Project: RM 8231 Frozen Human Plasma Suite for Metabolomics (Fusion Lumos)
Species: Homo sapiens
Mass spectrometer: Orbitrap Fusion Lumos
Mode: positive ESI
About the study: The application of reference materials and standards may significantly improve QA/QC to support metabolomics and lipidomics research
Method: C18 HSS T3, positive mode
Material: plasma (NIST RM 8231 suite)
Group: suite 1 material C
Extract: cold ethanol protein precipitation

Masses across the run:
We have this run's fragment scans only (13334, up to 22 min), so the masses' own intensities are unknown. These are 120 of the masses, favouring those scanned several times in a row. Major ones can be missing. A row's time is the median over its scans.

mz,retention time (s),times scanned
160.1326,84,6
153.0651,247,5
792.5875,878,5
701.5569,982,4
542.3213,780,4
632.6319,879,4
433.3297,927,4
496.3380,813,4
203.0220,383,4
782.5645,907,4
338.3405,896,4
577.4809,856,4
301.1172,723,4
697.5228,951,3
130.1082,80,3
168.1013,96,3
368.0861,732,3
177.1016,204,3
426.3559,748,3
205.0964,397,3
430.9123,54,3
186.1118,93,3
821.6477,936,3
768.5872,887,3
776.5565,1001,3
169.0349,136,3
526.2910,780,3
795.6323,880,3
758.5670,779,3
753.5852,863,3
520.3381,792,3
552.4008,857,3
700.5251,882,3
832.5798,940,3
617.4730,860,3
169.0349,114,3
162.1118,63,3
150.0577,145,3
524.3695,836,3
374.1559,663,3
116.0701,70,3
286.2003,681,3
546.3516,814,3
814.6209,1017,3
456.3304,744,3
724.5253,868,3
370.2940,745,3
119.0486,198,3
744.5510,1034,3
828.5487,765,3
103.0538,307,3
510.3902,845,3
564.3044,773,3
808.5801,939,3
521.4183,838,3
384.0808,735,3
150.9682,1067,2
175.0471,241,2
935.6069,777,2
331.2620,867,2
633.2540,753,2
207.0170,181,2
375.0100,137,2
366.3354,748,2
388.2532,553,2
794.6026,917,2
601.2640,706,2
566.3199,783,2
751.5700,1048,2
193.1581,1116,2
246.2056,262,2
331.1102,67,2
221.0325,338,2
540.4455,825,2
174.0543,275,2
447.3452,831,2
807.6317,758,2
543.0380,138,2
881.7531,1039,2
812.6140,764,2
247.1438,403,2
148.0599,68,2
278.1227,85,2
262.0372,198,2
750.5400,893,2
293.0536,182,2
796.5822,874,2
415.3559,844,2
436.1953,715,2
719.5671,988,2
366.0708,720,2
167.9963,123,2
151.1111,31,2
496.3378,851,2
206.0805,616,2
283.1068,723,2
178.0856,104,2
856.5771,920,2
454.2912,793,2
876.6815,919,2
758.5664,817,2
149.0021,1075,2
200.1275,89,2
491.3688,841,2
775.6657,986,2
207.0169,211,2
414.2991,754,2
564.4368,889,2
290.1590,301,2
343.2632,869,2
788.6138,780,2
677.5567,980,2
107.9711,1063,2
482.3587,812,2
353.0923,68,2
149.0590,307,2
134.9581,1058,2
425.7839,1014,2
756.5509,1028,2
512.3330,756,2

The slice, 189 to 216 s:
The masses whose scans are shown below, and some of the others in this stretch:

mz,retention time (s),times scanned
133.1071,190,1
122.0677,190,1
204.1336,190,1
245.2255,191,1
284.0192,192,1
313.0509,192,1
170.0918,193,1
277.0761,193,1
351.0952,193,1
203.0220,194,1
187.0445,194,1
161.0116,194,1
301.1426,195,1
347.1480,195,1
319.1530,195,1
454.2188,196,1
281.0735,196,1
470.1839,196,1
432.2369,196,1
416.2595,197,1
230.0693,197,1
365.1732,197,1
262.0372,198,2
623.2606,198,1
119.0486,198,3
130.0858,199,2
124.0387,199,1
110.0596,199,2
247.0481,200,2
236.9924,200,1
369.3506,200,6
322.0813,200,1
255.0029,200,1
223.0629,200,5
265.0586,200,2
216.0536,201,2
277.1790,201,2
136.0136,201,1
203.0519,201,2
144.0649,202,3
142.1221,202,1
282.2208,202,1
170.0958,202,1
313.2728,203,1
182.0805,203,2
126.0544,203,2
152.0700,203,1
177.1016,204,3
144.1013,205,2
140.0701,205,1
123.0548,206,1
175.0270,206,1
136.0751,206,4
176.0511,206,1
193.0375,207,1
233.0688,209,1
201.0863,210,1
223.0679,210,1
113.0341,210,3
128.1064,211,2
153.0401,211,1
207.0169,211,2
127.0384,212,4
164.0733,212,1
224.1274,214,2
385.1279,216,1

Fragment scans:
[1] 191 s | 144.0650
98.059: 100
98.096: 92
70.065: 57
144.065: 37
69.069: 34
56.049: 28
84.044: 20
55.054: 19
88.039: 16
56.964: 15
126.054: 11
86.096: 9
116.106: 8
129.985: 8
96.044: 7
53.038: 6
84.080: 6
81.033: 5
The ion is C6H10NO3+. Estimated probability 0.95.
Assigned peaks: 144.065 precursor | 126.054 C6H8NO2+ (loss of H2O) | 98.059 C5H8NO+ (loss of CH2O2) | 96.044 C5H6NO+ (loss of CH4O2) | 88.039 C3H6NO2+ (loss of C3H4O) | 84.044 C4H6NO+ (loss of C2H4O2) | 81.033 C5H5O+ (loss of CH5NO2) | 70.065 C4H8N+ (loss of C2H2O3) | 69.069 C5H9+ (loss of CHNO3) | 56.049 C3H6N+ (loss of C3H4O3) | 55.054 C4H7+ (loss of C2H3NO3) | 53.038 C4H5+ (loss of C2H5NO3)

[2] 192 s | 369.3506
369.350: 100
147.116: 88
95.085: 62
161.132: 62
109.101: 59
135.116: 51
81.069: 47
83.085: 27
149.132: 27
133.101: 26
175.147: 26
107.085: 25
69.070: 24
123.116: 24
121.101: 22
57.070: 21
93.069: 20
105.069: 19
The ion is C27H45+. Estimated probability 1.00.
Assigned peaks: 369.350 precursor | 175.147 C13H19+ | 161.132 C12H17+ | 149.132 C11H17+ | 147.116 C11H15+ | 135.116 C10H15+ | 133.101 C10H13+ | 123.116 C9H15+ | 121.101 C9H13+ | 109.101 C8H13+ | 107.085 C8H11+ | 105.069 C8H9+ | 95.085 C7H11+ | 93.069 C7H9+ | 83.085 C6H11+ | 81.069 C6H9+ | 69.070 C5H9+ | 57.070 C4H9+

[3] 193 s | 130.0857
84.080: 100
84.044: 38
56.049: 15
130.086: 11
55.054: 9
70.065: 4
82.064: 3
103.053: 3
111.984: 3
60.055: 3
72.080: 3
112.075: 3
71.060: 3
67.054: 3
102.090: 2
The ion is C6H12NO2+. Estimated probability 1.00.
Assigned peaks: 130.086 precursor | 84.080 C5H10N+ (loss of CH2O2) | 84.044 C4H6NO+ (loss of C2H6O) | 70.065 C4H8N+ (loss of C2H4O2) | 56.049 C3H6N+ (loss of C3H6O2) | 55.054 C4H7+ (loss of C2H5NO2)

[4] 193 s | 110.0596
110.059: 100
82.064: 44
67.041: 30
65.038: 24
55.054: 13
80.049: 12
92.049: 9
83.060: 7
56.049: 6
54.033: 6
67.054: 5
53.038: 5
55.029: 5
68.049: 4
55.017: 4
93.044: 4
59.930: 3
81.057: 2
The ion is C6H8NO+. Estimated probability 1.00.
Assigned peaks: 110.059 precursor | 92.049 C6H6N+ (loss of H2O) | 82.064 C5H8N+ (loss of CO) | 80.049 C5H6N+ (loss of CH2O) | 68.049 C4H6N+ (loss of C2H2O) | 67.054 C5H7+ (loss of HNCO) | 65.038 C5H5+ (loss of CH3NO) | 56.049 C3H6N+ (loss of C3H2O) | 55.054 C4H7+ (loss of C2HNO) | 55.017 C3H3O+ (loss of C3H5N) | 54.033 C3H4N+ (loss of C3H4O) | 53.038 C4H5+ (loss of C2H3NO)

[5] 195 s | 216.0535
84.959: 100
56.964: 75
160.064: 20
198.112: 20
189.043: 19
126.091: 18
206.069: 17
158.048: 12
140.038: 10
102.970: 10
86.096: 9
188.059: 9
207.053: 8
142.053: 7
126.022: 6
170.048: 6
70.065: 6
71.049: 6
Likely calcium adduct ion: CaC7H14NO4+. Estimated probability 0.66.

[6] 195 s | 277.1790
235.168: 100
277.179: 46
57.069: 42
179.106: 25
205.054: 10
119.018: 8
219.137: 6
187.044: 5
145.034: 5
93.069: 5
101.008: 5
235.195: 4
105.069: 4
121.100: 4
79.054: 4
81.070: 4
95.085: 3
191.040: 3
Likely formula C17H24O3 ([M+H]+, ion C17H25O3+). Estimated probability 0.79.
Possible structures for C17H24O3 [M+H]+ (probability): (2,6-ditert-butyl-4-formylphenyl) acetate, CC(=O)Oc1c(C(C)(C)C)cc(C=O)cc1C(C)(C)C: 28% | (2,4-ditert-butyl-6-formylphenyl) acetate, CC(=O)Oc1c(C=O)cc(C(C)(C)C)cc1C(C)(C)C: 5% | (3,6-ditert-butyl-2-formylphenyl) acetate, CC(=O)Oc1c(C(C)(C)C)ccc(C(C)(C)C)c1C=O: 3% | CC(=O)OC=C1C=C(C(C)(C)C)C(=O)C(C(C)(C)C)=C1: 3% | other: 61%
Assigned peaks: 277.179 precursor | 235.168 C15H23O2+ (loss of C2H2O) | 179.106 C11H15O2+ (loss of C6H10O) | 93.069 C7H9+ | 57.069 C4H9+

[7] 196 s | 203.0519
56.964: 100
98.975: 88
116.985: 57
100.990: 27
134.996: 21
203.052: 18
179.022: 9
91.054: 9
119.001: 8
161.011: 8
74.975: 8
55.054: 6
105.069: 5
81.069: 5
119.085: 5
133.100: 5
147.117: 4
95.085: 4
Small ions: 105.069 C8H9+, 91.054 C7H7+.

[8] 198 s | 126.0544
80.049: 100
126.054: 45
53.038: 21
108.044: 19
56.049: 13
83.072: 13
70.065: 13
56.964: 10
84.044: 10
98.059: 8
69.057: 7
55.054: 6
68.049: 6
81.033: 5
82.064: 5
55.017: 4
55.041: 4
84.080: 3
Likely formula C6H7NO2 ([M+H]+, ion C6H8NO2+). Estimated probability 0.77.
Possible structures for C6H7NO2 [M+H]+ (probability): 4-Aminocatechol, Nc1ccc(O)c(O)c1: 12% | 4-iminocyclohexa-1,5-diene-1,3-diol, N=C1C=CC(O)=CC1O: 4% | 3-aminobenzene-1,2-diol, Nc1cccc(O)c1O: 3% | other: 81%
Assigned peaks: 126.054 precursor | 108.044 C6H6NO+ (loss of H2O) | 98.059 C5H8NO+ (loss of CO) | 84.044 C4H6NO+ (loss of C2H2O) | 82.064 C5H8N+ (loss of CO2) | 81.033 C5H5O+ (loss of CH3NO) | 80.049 C5H6N+ (loss of CH2O2) | 70.065 C4H8N+ (loss of C2O2) | 68.049 C4H6N+ (loss of C2H2O2) | 56.049 C3H6N+ (loss of C3H2O2) | 55.054 C4H7+ (loss of C2HNO2) | 55.017 C3H3O+ (loss of C3H5NO) | 53.038 C4H5+ (loss of C2H3NO2)

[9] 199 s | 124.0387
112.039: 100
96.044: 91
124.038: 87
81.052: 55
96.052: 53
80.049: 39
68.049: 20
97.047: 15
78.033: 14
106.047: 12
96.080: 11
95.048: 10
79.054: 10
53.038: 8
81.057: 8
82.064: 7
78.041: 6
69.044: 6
Likely formula C6H5NO2 ([M+H]+, ion C6H6NO2+). Estimated probability 0.79.
Assigned peaks: 124.038 precursor | 96.044 C5H6NO+ (loss of CO) | 80.049 C5H6N+ (loss of CO2) | 78.033 C5H4N+ (loss of CH2O2) | 68.049 C4H6N+ (loss of C2O2) | 53.038 C4H5+ (loss of C2HNO2)

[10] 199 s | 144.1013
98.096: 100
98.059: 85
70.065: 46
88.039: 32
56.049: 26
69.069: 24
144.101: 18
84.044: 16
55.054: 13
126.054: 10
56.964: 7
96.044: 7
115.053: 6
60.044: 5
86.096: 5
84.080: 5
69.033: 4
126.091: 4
The ion is C7H14NO2+. Estimated probability 0.99.
Assigned peaks: 144.101 precursor | 126.091 C7H12NO+ (loss of H2O) | 98.096 C6H12N+ (loss of CH2O2) | 98.059 C5H8NO+ (loss of C2H6O) | 96.044 C5H6NO+ | 88.039 C3H6NO2+ (loss of C4H8) | 86.096 C5H12N+ (loss of C2H2O2) | 84.080 C5H10N+ (loss of C2H4O2) | 84.044 C4H6NO+ (loss of C3H8O) | 70.065 C4H8N+ (loss of C3H6O2) | 69.069 C5H9+ (loss of C2H5NO2) | 69.033 C4H5O+ (loss of C3H9NO) | 60.044 C2H6NO+ (loss of C5H8O) | 56.049 C3H6N+ (loss of C4H8O2) | 55.054 C4H7+ (loss of C3H7NO2)

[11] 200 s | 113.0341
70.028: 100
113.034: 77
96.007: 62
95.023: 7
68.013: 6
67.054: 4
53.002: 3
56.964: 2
Tentatively Uracil, O=c1cc[nH]c(=O)[nH]1 (C4H4N2O2, [M+H]+). Estimated probability 0.61. Likely class: Diazines.
Possible structures for C4H4N2O2 [M+H]+ (probability): Uracil, O=c1cc[nH]c(=O)[nH]1: 61% | other: 39%
Assigned peaks: 113.034 precursor | 96.007 C4H2NO2+ (loss of NH3) | 95.023 C4H3N2O+ (loss of H2O) | 70.028 C3H4NO+ (loss of HNCO) | 68.013 C3H2NO+ (loss of CH3NO)

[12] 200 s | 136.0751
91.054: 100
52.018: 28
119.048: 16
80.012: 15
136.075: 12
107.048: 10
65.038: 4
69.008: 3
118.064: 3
The ion is C8H10NO+. Estimated probability 1.00. Likely class: Phenols. Possibly formed in the source.
Assigned peaks: 136.075 precursor | 119.048 C8H7O+ (loss of NH3) | 107.048 C7H7O+ (loss of CH3N) | 91.054 C7H7+ (loss of CH3NO) | 80.012 C4H2NO+ (loss of C4H8) | 65.038 C5H5+ (loss of C3H5NO) | 52.018 C3H2N+ (loss of C5H8O)

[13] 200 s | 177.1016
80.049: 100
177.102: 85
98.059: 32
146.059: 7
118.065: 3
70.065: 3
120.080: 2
Neutral formula C10H12N2O ([M+H]+); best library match cotinine, SMILES CN1C(=O)CCC1c1cccnc1. Regioisomers cannot be ruled out by MS2.
Assigned peaks: 177.102 precursor | 146.059 C9H8NO+ (loss of CH5N) | 120.080 C8H10N+ (loss of C2H3NO) | 118.065 C8H8N+ (loss of C2H5NO) | 98.059 C5H8NO+ (loss of C5H5N) | 80.049 C5H6N+ (loss of C5H7NO) | 70.065 C4H8N+ pyrrolinium (proline/pyrrolidine immonium)

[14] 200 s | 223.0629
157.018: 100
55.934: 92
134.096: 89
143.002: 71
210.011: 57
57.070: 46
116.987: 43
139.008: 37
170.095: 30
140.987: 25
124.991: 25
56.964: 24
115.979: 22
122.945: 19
Likely iron adduct ion: FeC8H15N4+. Estimated probability 0.69.

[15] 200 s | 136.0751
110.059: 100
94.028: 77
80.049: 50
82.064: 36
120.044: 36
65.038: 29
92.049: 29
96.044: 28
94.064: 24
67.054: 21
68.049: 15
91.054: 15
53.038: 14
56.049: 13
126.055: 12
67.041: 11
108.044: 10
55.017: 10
The ion is C8H10NO+. Possibly formed in the source. Estimated probability 1.00.
Assigned peaks: 120.044 C7H6NO+ (loss of CH4) | 110.059 C6H8NO+ (loss of C2H2) | 108.044 C6H6NO+ (loss of C2H4) | 96.044 C5H6NO+ (loss of C3H4) | 94.064 C6H8N+ (loss of C2H2O) | 94.028 C5H4NO+ (loss of C3H6) | 92.049 C6H6N+ (loss of C2H4O) | 91.054 C7H7+ (loss of CH3NO) | 82.064 C5H8N+ (loss of C3H2O) | 80.049 C5H6N+ (loss of C3H4O) | 68.049 C4H6N+ (loss of C4H4O) | 67.054 C5H7+ (loss of C3H3NO) | 65.038 C5H5+ (loss of C3H5NO) | 56.049 C3H6N+ (loss of C5H4O) | 55.017 C3H3O+ (loss of C5H7N) | 53.038 C4H5+ (loss of C4H5NO)

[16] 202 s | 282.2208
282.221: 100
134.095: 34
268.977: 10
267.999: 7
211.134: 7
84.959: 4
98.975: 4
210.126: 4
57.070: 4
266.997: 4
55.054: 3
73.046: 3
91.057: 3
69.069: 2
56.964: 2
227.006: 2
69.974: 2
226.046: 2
The ion is C20H28N+. Estimated probability 0.98.
Possible structures for C20H27N [M+H]+ (probability): N-phenyl-4-(2,4,4-trimethylpentan-2-yl)aniline, CC(C)(C)CC(C)(C)c1ccc(Nc2ccccc2)cc1: 14% | DBDPA, CC(C)(C)c1ccc(Nc2ccc(C(C)(C)C)cc2)cc1: 4% | other: 82%
Assigned peaks: 282.221 precursor | 211.134 C15H17N+• | 210.126 C15H16N+ (loss of C5H12) | 134.095 C9H12N+ | 69.069 C5H9+ | 57.070 C4H9+ | 55.054 C4H7+

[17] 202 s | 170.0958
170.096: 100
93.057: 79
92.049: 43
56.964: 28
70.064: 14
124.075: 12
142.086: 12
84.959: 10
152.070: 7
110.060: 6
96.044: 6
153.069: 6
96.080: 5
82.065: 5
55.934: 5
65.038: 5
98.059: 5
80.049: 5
The ion is C12H12N+. Estimated probability 1.00.
Assigned peaks: 170.096 precursor | 153.069 C12H9+ (loss of NH3) | 93.057 C6H7N+• | 92.049 C6H6N+ (loss of C6H6) | 82.065 C5H8N+ (loss of C7H4) | 80.049 C5H6N+ (loss of C7H6) | 70.064 C4H8N+ | 65.038 C5H5+

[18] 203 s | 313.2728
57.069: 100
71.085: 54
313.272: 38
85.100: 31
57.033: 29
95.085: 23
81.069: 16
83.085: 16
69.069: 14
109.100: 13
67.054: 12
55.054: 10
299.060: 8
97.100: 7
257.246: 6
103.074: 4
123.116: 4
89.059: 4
The ion is C19H37O3+. Estimated probability 1.00. Likely class: Glycerolipids.
Assigned peaks: 313.272 precursor | 257.246 C16H33O2+ (loss of C3H4O) | 123.116 C9H15+ | 109.100 C8H13+ | 103.074 C5H11O2+ | 97.100 C7H13+ | 95.085 C7H11+ | 85.100 C6H13+ | 83.085 C6H11+ | 81.069 C6H9+ | 71.085 C5H11+ | 69.069 C5H9+ | 67.054 C5H7+ | 57.069 C4H9+ | 57.033 C3H5O+ | 55.054 C4H7+

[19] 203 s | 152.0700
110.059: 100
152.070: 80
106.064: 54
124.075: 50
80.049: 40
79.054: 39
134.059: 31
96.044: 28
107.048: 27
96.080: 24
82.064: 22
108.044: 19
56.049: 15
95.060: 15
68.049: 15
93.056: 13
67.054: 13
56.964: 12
The ion is C8H10NO2+. Estimated probability 1.00.
Possible structures for C8H11NO3 [M+H-H2O]+ (probability): 1-(2-hydroxyethyl)-5-(hydroxymethyl)pyrrole-2-carbaldehyde, O=Cc1ccc(CO)n1CCO: 15% | other: 85%
Assigned peaks: 152.070 precursor | 134.059 C8H8NO+ (loss of H2O) | 124.075 C7H10NO+ (loss of CO) | 110.059 C6H8NO+ (loss of C2H2O) | 108.044 C6H6NO+ (loss of C2H4O) | 107.048 C7H7O+ (loss of CH3NO) | 106.064 C7H8N+ (loss of CH2O2) | 96.080 C6H10N+ (loss of C2O2) | 96.044 C5H6NO+ (loss of C3H4O) | 93.056 C6H7N+• | 82.064 C5H8N+ (loss of C3H2O2) | 80.049 C5H6N+ (loss of C3H4O2) | 79.054 C6H7+ (loss of C2H3NO2) | 68.049 C4H6N+ (loss of C4H4O2) | 67.054 C5H7+ (loss of C3H3NO2) | 56.049 C3H6N+ (loss of C5H4O2)

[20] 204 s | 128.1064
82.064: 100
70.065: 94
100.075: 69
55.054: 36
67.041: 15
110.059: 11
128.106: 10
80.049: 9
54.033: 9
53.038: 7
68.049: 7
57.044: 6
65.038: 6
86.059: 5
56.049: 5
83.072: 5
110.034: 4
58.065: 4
The ion is C7H14NO+. Estimated probability 0.92.
Assigned peaks: 128.106 precursor | 100.075 C5H10NO+ (loss of C2H4) | 86.059 C4H8NO+ (loss of C3H6) | 82.064 C5H8N+ (loss of C2H6O) | 80.049 C5H6N+ | 70.065 C4H8N+ (loss of C3H6O) | 68.049 C4H6N+ (loss of C3H8O) | 65.038 C5H5+ | 56.049 C3H6N+ (loss of C4H8O) | 55.054 C4H7+ (loss of C3H7NO) | 54.033 C3H4N+ (loss of C4H10O) | 53.038 C4H5+ (loss of C3H9NO)

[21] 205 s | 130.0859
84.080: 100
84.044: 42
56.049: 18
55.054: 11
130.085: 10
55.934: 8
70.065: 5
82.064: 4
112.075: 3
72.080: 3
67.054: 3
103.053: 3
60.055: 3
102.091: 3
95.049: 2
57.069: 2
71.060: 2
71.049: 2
Level 3: related to the [M+H]+ ion of 5-propyloxolan-2-one, CCCC1CCC(=O)O1, with +N -CH (+0.9952 Da). Likely C6H11NO2, observed as [M+H]+. The link is tentative.
Assigned peaks: 130.085 precursor | 112.075 C6H10NO+ (loss of H2O) | 84.080 C5H10N+ (loss of CH2O2) | 84.044 C4H6NO+ (loss of C2H6O) | 71.049 C4H7O+ (loss of C2H5NO) | 70.065 C4H8N+ (loss of C2H4O2) | 56.049 C3H6N+ (loss of C3H6O2) | 55.054 C4H7+ (loss of C2H5NO2)

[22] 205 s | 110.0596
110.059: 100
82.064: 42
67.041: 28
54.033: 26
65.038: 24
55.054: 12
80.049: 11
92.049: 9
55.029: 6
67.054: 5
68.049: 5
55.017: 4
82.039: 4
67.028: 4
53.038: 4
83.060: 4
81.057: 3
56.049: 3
The ion is C6H8NO+. Estimated probability 1.00.
Assigned peaks: 110.059 precursor | 92.049 C6H6N+ (loss of H2O) | 82.064 C5H8N+ (loss of CO) | 80.049 C5H6N+ (loss of CH2O) | 68.049 C4H6N+ (loss of C2H2O) | 67.054 C5H7+ (loss of HNCO) | 65.038 C5H5+ (loss of CH3NO) | 56.049 C3H6N+ (loss of C3H2O) | 55.054 C4H7+ (loss of C2HNO) | 55.017 C3H3O+ (loss of C3H5N) | 54.033 C3H4N+ (loss of C3H4O) | 53.038 C4H5+ (loss of C2H3NO)

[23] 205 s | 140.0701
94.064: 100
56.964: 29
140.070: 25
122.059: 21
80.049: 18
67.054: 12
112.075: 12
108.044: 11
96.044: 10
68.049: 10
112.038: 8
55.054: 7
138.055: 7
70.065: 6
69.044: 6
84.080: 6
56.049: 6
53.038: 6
The ion is C7H10NO2+. Estimated probability 1.00.
Possible structures (probability): deferiprone, Cc1c(O)c(=O)ccn1C as [M+H]+: 7% | 5-(hydroxymethyl)-1-methylpyrrole-2-carbaldehyde, Cn1c(C=O)ccc1CO as [M+H]+: 6% | 1,4-dimethylpyridin-1-ium-2,3-diol, Cc1cc[n+](C)c(O)c1O as [M+H]+: 3% | other: 84%
Assigned peaks: 140.070 precursor | 122.059 C7H8NO+ (loss of H2O) | 112.075 C6H10NO+ (loss of CO) | 112.038 C5H6NO2+ (loss of C2H4) | 108.044 C6H6NO+ (loss of CH4O) | 96.044 C5H6NO+ (loss of C2H4O) | 94.064 C6H8N+ (loss of CH2O2) | 84.080 C5H10N+ (loss of C2O2) | 80.049 C5H6N+ (loss of C2H4O2) | 70.065 C4H8N+ (loss of C3H2O2) | 68.049 C4H6N+ (loss of C3H4O2) | 67.054 C5H7+ (loss of C2H3NO2) | 56.049 C3H6N+ (loss of C4H4O2) | 55.054 C4H7+ (loss of C3H3NO2) | 53.038 C4H5+ (loss of C3H5NO2)

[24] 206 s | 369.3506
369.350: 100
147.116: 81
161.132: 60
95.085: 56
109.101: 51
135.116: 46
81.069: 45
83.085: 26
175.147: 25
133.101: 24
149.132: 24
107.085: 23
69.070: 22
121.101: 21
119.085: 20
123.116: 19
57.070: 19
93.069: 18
The ion is C27H45+. Estimated probability 1.00. Likely class: Steroids and steroid derivatives.
Assigned peaks: 369.350 precursor | 175.147 C13H19+ | 161.132 C12H17+ | 149.132 C11H17+ | 147.116 C11H15+ | 135.116 C10H15+ | 133.101 C10H13+ | 123.116 C9H15+ | 121.101 C9H13+ | 119.085 C9H11+ | 109.101 C8H13+ | 107.085 C8H11+ | 95.085 C7H11+ | 93.069 C7H9+ | 83.085 C6H11+ | 81.069 C6H9+ | 69.070 C5H9+ | 57.070 C4H9+

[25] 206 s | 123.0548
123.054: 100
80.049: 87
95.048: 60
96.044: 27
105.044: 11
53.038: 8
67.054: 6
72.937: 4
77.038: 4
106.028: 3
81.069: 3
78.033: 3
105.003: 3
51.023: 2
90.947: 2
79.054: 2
Level 3: C6H6N2O | [M+H]+ | Nicotinamide or isomer | c1ccc(C(N)=O)cn1 The spectrum does not separate it from Isonicotinamide (NC(=O)c1ccncc1). Class: Pyridines and derivatives.
Assigned peaks: 123.054 precursor | 106.028 C6H4NO+ (loss of NH3) | 105.044 C6H5N2+ (loss of H2O) | 96.044 C5H6NO+ (loss of HCN) | 80.049 C5H6N+ (loss of HNCO) | 78.033 C5H4N+ (loss of CH3NO) | 53.038 C4H5+ (loss of C2H2N2O)

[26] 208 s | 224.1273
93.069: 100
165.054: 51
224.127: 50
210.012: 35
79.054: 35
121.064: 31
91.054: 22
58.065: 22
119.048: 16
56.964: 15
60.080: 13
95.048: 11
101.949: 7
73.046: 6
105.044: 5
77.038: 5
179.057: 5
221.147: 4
The ion is C12H18NO3+. Estimated probability 1.00.
Possible structures for C12H18NO3 [M]+ (probability): tyrosine betaine, C[N+](C)(C)C(Cc1ccc(O)cc1)C(=O)O: 10% | C[N+](C)(C)CC(OC(=O)O)c1ccccc1 (in silico): 5% | other: 85%
Assigned peaks: 224.127 precursor | 165.054 C9H9O3+ (loss of C3H9N) | 121.064 C8H9O+ | 119.048 C8H7O+ | 95.048 C6H7O+ | 93.069 C7H9+ | 91.054 C7H7+ | 79.054 C6H7+ | 77.038 C6H5+ | 60.080 C3H10N+ | 58.065 C3H8N+

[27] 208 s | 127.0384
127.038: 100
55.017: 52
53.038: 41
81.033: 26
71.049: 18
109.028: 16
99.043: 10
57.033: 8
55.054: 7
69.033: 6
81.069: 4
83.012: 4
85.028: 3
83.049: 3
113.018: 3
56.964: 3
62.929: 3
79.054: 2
The ion is C6H7O3+. Estimated probability 0.99.
Assigned peaks: 127.038 precursor | 109.028 C6H5O2+ (loss of H2O) | 99.043 C5H7O2+ (loss of CO) | 85.028 C4H5O2+ (loss of C2H2O) | 83.049 C5H7O+ (loss of CO2) | 83.012 C4H3O2+ (loss of C2H4O) | 81.033 C5H5O+ (loss of CH2O2) | 71.049 C4H7O+ (loss of C2O2) | 69.033 C4H5O+ (loss of C2H2O2) | 57.033 C3H5O+ (loss of C3H2O2) | 55.054 C4H7+ (loss of C2O3) | 55.017 C3H3O+ (loss of C3H4O2) | 53.038 C4H5+ (loss of C2H2O3)

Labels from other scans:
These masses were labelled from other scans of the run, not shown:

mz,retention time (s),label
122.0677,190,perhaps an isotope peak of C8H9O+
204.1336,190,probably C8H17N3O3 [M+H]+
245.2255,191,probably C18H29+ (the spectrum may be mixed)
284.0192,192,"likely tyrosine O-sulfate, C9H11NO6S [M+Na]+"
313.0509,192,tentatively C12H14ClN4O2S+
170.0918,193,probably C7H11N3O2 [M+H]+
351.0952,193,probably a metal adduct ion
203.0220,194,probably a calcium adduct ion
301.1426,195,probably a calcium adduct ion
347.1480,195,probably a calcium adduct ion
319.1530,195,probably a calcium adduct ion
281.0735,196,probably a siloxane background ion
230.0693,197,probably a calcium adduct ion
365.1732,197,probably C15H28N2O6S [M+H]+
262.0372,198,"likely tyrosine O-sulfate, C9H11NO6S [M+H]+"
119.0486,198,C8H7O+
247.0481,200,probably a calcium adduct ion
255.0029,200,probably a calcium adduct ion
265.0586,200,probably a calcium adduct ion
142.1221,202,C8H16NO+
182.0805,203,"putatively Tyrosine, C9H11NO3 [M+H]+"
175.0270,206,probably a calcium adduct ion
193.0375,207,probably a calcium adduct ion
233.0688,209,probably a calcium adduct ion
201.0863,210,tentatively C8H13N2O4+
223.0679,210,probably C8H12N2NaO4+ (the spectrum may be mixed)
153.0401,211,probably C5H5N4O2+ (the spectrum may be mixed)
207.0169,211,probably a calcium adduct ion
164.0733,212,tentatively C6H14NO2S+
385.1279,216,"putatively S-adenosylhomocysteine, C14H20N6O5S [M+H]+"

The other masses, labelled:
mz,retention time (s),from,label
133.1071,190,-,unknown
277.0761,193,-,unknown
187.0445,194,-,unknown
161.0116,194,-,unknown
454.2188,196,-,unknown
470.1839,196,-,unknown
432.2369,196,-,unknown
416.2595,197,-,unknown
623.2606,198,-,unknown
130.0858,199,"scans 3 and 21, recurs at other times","probably C6H11NO2 [M+H]+ (perhaps background, or a peak's tail)"
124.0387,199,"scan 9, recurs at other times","probably C6H5NO2 [M+H]+ (perhaps background, or a peak's tail)"
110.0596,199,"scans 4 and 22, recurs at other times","C6H8NO+ (perhaps background, or a peak's tail)"
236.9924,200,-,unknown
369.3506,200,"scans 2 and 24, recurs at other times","C27H45+ (perhaps background, or a peak's tail)"
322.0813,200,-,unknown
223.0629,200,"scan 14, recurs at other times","probably an iron adduct ion (perhaps background, or a peak's tail)"
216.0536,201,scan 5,probably a calcium adduct ion
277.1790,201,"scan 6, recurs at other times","probably C17H24O3 [M+H]+ (perhaps background, or a peak's tail)"
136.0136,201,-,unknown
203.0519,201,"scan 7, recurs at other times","unknown (perhaps background, or a peak's tail)"
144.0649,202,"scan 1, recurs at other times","C6H10NO3+ (perhaps background, or a peak's tail)"
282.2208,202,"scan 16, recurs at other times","C20H28N+ (perhaps background, or a peak's tail)"
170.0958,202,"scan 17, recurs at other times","C12H12N+ (perhaps background, or a peak's tail)"
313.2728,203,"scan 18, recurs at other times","C19H37O3+ (perhaps background, or a peak's tail)"
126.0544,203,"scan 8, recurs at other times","probably C6H7NO2 [M+H]+ (perhaps background, or a peak's tail)"
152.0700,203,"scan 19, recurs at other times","C8H10NO2+ (perhaps background, or a peak's tail)"
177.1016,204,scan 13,"putatively cotinine, C10H12N2O [M+H]+"
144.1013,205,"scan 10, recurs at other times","C7H14NO2+ (perhaps background, or a peak's tail)"
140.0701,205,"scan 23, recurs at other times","C7H10NO2+ (perhaps background, or a peak's tail)"
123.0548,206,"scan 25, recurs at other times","tentatively Nicotinamide or an isomer, C6H6N2O [M+H]+ (perhaps background, or a peak's tail)"
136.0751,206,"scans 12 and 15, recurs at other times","C8H10NO+ (perhaps background, or a peak's tail)"
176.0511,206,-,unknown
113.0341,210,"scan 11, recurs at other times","tentatively Uracil, C4H4N2O2 [M+H]+ (perhaps background, or a peak's tail)"
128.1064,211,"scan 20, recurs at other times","C7H14NO+ (perhaps background, or a peak's tail)"
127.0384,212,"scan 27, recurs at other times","C6H7O3+ (perhaps background, or a peak's tail)"
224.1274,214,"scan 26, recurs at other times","C12H18NO3+ (perhaps background, or a peak's tail)"